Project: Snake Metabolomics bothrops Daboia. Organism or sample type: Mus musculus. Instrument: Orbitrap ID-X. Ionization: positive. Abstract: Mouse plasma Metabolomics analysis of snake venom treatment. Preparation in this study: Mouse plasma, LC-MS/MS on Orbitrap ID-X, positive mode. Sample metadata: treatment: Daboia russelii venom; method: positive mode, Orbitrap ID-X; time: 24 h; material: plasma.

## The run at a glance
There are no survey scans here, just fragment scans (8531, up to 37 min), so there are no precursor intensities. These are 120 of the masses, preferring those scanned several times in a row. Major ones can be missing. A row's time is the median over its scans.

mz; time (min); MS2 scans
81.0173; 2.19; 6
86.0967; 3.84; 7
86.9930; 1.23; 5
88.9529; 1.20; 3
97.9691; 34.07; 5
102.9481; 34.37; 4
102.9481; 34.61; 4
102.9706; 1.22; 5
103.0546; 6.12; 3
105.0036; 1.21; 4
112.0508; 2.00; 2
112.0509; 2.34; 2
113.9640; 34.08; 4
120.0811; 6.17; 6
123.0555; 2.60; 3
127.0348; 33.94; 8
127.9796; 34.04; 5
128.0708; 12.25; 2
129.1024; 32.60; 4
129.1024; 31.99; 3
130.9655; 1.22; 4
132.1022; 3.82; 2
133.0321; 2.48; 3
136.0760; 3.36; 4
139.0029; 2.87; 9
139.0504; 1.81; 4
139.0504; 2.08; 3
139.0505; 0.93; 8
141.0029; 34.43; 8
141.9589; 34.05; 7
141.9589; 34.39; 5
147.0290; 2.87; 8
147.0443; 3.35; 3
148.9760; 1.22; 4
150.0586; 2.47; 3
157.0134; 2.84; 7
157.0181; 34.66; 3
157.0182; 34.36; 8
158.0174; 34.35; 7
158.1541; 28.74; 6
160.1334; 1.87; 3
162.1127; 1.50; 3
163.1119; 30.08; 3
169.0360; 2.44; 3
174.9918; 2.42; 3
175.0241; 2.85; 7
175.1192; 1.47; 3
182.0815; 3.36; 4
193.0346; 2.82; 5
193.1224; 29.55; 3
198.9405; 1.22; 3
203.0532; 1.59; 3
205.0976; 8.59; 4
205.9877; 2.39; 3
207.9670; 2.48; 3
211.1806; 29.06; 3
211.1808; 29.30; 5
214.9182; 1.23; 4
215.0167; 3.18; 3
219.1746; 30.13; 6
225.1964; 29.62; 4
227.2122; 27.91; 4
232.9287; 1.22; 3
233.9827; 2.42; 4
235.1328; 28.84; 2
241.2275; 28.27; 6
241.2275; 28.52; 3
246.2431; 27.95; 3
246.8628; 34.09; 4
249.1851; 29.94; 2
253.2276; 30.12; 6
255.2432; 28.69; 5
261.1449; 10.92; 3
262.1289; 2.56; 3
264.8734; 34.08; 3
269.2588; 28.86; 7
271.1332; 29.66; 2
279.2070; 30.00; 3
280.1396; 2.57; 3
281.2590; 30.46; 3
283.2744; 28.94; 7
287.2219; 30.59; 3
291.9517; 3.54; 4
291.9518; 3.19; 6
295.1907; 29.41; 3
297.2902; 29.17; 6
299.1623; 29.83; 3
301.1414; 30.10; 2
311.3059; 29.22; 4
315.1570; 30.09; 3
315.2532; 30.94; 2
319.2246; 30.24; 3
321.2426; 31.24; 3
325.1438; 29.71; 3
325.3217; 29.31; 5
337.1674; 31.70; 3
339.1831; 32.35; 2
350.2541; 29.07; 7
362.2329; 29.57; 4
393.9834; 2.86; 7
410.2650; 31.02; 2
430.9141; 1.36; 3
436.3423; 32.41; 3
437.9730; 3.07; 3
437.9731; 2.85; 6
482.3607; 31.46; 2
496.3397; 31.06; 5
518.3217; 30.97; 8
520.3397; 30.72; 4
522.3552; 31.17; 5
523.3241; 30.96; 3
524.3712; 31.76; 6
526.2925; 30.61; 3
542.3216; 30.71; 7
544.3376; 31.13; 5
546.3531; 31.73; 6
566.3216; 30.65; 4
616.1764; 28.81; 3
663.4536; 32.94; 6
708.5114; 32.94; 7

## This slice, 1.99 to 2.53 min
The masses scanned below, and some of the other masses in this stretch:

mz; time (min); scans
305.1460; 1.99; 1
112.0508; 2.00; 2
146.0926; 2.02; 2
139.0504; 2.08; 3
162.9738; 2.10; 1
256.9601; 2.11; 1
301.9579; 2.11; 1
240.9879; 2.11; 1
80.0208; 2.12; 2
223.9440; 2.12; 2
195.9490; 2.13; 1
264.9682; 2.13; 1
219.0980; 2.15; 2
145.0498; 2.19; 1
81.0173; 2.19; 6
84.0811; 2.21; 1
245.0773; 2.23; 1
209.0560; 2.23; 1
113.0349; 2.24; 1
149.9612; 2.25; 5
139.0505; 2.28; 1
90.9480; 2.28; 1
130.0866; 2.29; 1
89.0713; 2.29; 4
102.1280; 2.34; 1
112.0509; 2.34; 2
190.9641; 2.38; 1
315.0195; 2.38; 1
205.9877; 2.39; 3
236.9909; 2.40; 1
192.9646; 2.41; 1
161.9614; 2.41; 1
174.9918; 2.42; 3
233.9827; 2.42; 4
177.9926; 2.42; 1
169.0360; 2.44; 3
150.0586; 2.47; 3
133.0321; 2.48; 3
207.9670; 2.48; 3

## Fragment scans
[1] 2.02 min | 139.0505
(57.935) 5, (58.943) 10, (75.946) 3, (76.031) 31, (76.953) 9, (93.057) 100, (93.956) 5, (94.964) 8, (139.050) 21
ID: C6H7N2O2+; most likely C6H6N2O2 as [M+H]+. No structure assigned.

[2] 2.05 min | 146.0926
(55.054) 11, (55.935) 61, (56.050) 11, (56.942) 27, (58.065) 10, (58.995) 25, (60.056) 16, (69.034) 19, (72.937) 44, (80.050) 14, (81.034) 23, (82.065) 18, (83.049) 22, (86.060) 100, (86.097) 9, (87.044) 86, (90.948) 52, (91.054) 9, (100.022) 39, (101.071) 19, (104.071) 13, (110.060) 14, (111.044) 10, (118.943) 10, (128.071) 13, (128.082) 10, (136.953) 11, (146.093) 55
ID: C5H12N3O2+; most likely C5H11N3O2 as [M+H]+. No structure assigned.

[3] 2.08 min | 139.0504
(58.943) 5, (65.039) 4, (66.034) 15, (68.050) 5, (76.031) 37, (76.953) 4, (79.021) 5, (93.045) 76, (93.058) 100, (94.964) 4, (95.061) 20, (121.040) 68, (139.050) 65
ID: Tentatively Urocanic acid, O=C(O)C=Cc1cnc[nH]1 (C6H6N2O2, [M+H]+). Likely class: Azoles.
Structure candidates for C6H6N2O2 [M+H]+, most likely first:
  Urocanic acid, O=C(O)C=Cc1cnc[nH]1 0.59
  2-(1H-pyrimidin-6-ylidene)acetic acid, O=C(O)C=C1C=CN=CN1 0.23
  not listed 0.18
Annotated peaks:
  m/z 139.050 precursor
  m/z 121.040 C6H5N2O+ loss of H2O
  m/z 95.061 C5H7N2+ loss of CO2
  m/z 93.045 C5H5N2+ loss of CH2O2
  m/z 68.050 C4H6N+ loss of C2HNO2
  m/z 66.034 C4H4N+ loss of C2H3NO2

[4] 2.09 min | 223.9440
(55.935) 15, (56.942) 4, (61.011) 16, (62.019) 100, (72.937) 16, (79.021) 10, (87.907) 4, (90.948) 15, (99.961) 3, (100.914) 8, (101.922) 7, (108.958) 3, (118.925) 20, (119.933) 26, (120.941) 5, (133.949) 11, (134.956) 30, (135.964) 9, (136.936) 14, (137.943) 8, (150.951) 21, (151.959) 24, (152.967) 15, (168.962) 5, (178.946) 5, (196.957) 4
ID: Reads as inorganic or metal-containing ion.

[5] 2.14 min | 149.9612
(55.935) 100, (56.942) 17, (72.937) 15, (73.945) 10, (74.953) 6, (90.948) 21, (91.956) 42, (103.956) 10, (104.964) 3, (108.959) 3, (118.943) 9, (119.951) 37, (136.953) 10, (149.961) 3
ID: Reads as inorganic or metal-containing ion.

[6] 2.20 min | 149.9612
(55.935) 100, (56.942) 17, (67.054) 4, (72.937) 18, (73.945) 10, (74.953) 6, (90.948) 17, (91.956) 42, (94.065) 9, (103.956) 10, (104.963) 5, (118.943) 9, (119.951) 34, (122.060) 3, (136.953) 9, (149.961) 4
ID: Reads as inorganic or metal-containing ion.

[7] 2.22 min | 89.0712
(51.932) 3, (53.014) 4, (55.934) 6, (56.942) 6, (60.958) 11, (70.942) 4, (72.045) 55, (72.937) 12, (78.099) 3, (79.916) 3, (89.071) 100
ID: C3H9N2O+; most likely C3H8N2O as [M+H]+. No structure assigned.
Structure candidates for C3H8N2O [M+H]+, most likely first:
  1,1-Dimethylurea, CN(C)C(N)=O 0.15
  ethylurea, CCNC(N)=O 0.08
  alaninamide, CC(N)C(N)=O 0.06
  beta-alaninamide, NCCC(N)=O 0.05
  not listed 0.66
Annotated peaks:
  m/z 89.071 precursor
  m/z 72.045 C3H6NO+ loss of NH3

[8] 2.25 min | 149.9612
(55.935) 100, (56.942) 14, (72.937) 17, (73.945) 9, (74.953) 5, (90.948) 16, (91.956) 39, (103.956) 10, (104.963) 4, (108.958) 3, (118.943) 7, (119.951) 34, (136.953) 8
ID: Reads as inorganic or metal-containing ion.

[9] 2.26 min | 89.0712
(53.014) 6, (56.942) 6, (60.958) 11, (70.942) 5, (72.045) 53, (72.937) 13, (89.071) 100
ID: C3H9N2O+; most likely C3H8N2O as [M+H]+. No structure assigned.
Structure candidates for C3H8N2O [M+H]+, most likely first:
  1,1-Dimethylurea, CN(C)C(N)=O 0.15
  ethylurea, CCNC(N)=O 0.08
  alaninamide, CC(N)C(N)=O 0.06
  beta-alaninamide, NCCC(N)=O 0.05
  not listed 0.66
Annotated peaks:
  m/z 89.071 precursor
  m/z 72.045 C3H6NO+ loss of NH3

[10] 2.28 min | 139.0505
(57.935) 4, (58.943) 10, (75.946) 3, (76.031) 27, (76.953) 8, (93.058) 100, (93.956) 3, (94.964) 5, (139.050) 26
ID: C6H7N2O2+; most likely C6H6N2O2 as [M+H]+. No structure assigned.

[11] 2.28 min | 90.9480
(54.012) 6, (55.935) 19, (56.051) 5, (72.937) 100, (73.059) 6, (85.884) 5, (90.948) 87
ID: Probably not a sample metabolite as such: iron adduct ion, FeH3O2+. A better scan would help confirm this.

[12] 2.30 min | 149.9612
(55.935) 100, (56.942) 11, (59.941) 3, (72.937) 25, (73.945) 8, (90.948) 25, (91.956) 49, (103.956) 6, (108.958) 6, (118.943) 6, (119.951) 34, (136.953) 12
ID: Reads as inorganic or metal-containing ion.

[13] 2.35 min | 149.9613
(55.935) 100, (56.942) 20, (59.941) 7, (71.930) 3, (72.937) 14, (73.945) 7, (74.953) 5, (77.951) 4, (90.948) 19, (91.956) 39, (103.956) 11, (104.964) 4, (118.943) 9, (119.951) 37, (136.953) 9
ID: Reads as inorganic or metal-containing ion.

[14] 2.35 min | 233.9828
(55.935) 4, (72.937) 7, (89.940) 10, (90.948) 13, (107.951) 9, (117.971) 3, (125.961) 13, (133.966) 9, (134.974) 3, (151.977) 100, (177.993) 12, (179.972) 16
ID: Reads as inorganic or metal-containing ion.

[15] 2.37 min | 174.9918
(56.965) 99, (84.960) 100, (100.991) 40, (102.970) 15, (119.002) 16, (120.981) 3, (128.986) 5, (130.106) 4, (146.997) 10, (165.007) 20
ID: Probably not a sample metabolite as such: calcium adduct ion, CaC4H7O5+.

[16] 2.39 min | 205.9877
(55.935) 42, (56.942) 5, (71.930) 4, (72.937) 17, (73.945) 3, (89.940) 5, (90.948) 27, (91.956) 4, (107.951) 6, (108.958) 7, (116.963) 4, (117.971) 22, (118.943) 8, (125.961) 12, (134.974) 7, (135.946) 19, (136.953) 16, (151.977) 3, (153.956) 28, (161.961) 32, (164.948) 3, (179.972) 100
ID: Reads as inorganic or metal-containing ion.

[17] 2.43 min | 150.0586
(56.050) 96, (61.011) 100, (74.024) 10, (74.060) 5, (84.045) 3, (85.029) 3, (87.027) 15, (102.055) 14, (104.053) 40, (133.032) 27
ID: Neutral formula C5H11NO2S ([M+H]+); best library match Methionine, SMILES CSCCC(N)C(=O)O. Belongs to Organic acids and derivatives / Carboxylic acids and derivatives.
Annotated peaks:
  m/z 133.032 C5H9O2S+ loss of NH3
  m/z 104.053 C4H10NS+ loss of CH2O2
  m/z 102.055 C4H8NO2+ loss of CH4S
  m/z 87.027 C4H7S+ loss of CH5NO2
  m/z 85.029 C4H5O2+
  m/z 84.045 C4H6NO+
  m/z 74.060 C3H8NO+ loss of C2H4OS
  m/z 74.024 C2H4NO2+ loss of C3H8S
  m/z 61.011 C2H5S+ loss of C3H7NO2
  m/z 56.050 C3H6N+ loss of C2H6O2S

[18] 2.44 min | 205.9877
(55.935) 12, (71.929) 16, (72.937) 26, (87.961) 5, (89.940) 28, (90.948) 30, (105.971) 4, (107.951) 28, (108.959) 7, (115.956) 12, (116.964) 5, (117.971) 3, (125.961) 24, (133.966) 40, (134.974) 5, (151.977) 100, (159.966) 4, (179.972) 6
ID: Reads as inorganic or metal-containing ion.

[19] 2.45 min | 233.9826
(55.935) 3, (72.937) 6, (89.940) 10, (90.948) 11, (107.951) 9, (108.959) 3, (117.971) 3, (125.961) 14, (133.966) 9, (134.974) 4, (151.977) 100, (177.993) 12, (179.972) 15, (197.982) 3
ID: Reads as inorganic or metal-containing ion.

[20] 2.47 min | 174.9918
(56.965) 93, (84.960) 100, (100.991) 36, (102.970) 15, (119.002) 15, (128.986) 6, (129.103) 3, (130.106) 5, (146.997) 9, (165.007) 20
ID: Probably not a sample metabolite as such: calcium adduct ion, CaC4H7O5+.

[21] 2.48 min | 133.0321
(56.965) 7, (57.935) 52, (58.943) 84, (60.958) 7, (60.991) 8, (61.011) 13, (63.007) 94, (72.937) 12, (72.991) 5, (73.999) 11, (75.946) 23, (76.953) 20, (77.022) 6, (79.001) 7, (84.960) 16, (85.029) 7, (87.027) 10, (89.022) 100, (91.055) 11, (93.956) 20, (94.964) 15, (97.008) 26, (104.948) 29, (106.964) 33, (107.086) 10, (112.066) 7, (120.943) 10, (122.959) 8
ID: Comes out with scan 17, and together they fit one molecule, C5H11NO2S, as [M+H]+ there and [M+H-NH3]+ here. The ion is then C5H9O2S+.

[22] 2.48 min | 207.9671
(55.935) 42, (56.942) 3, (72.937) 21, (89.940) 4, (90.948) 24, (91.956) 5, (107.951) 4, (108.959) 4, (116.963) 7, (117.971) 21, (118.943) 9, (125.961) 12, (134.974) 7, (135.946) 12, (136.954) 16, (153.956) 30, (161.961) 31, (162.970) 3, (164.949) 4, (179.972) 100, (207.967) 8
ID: Reads as inorganic or metal-containing ion.

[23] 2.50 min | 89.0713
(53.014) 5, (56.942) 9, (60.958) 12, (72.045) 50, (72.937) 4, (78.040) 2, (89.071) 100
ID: C3H9N2O+; most likely C3H8N2O as [M+H]+. No structure assigned.
Structure candidates for C3H8N2O [M+H]+, most likely first:
  1,1-Dimethylurea, CN(C)C(N)=O 0.15
  ethylurea, CCNC(N)=O 0.08
  alaninamide, CC(N)C(N)=O 0.06
  beta-alaninamide, NCCC(N)=O 0.05
  not listed 0.66
Annotated peaks:
  m/z 89.071 precursor
  m/z 72.045 C3H6NO+ loss of NH3

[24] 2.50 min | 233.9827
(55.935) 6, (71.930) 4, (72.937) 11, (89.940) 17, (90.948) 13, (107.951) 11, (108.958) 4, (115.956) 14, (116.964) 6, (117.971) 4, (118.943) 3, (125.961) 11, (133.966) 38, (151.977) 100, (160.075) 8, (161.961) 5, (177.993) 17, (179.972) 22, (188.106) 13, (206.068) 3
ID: Reads as inorganic or metal-containing ion.

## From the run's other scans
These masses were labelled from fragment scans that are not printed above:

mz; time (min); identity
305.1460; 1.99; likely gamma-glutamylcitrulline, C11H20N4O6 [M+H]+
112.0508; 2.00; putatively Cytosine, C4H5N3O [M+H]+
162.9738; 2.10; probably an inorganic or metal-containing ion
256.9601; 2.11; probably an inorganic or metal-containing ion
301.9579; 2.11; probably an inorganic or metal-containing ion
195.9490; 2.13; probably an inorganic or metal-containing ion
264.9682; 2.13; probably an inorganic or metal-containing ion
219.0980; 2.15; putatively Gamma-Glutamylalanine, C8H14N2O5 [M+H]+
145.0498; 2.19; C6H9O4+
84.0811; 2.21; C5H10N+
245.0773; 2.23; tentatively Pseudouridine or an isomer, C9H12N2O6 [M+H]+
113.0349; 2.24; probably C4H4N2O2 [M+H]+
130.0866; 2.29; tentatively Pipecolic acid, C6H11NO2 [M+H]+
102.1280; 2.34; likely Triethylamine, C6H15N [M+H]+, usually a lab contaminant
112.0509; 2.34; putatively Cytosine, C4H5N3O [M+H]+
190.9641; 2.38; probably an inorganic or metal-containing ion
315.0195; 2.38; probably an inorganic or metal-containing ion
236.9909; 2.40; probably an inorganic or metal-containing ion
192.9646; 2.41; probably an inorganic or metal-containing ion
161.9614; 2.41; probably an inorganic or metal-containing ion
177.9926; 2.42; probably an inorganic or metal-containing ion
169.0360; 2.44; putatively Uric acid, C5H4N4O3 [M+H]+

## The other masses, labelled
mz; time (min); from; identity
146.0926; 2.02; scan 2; probably C5H11N3O2 [M+H]+
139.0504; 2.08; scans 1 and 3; tentatively Urocanic acid, C6H6N2O2 [M+H]+
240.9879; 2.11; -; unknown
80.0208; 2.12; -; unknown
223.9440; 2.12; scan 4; probably an inorganic or metal-containing ion
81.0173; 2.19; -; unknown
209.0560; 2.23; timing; probably [M+H-2H2O]+ of the molecule that gives 245.0773 (tentatively Pseudouridine or an isomer)
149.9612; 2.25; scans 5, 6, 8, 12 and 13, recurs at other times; probably an inorganic or metal-containing ion (perhaps background, or a peak's tail)
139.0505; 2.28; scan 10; probably C6H6N2O2 [M+H]+
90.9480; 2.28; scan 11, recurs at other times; probably an iron adduct ion (perhaps background, or a peak's tail)
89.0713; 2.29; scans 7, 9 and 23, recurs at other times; probably C3H8N2O [M+H]+ (perhaps background, or a peak's tail)
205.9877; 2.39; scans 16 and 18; probably an inorganic or metal-containing ion
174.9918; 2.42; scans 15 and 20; probably a calcium adduct ion
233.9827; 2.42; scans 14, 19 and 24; probably an inorganic or metal-containing ion
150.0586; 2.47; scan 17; putatively Methionine, C5H11NO2S [M+H]+
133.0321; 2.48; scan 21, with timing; probably [M+H-NH3]+ of the molecule that gives 150.0586 (putatively Methionine)
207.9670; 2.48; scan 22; probably an inorganic or metal-containing ion

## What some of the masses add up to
- At 2.23 min, 2 masses probably come from one molecule, tentatively Pseudouridine or an isomer (C9H12N2O6): 245.0773 [M+H]+ and 209.0560 [M+H-2H2O]+.
- At 2.47 min, 2 masses probably come from one molecule, putatively Methionine (C5H11NO2S): 150.0586 [M+H]+ and 133.0321 [M+H-NH3]+.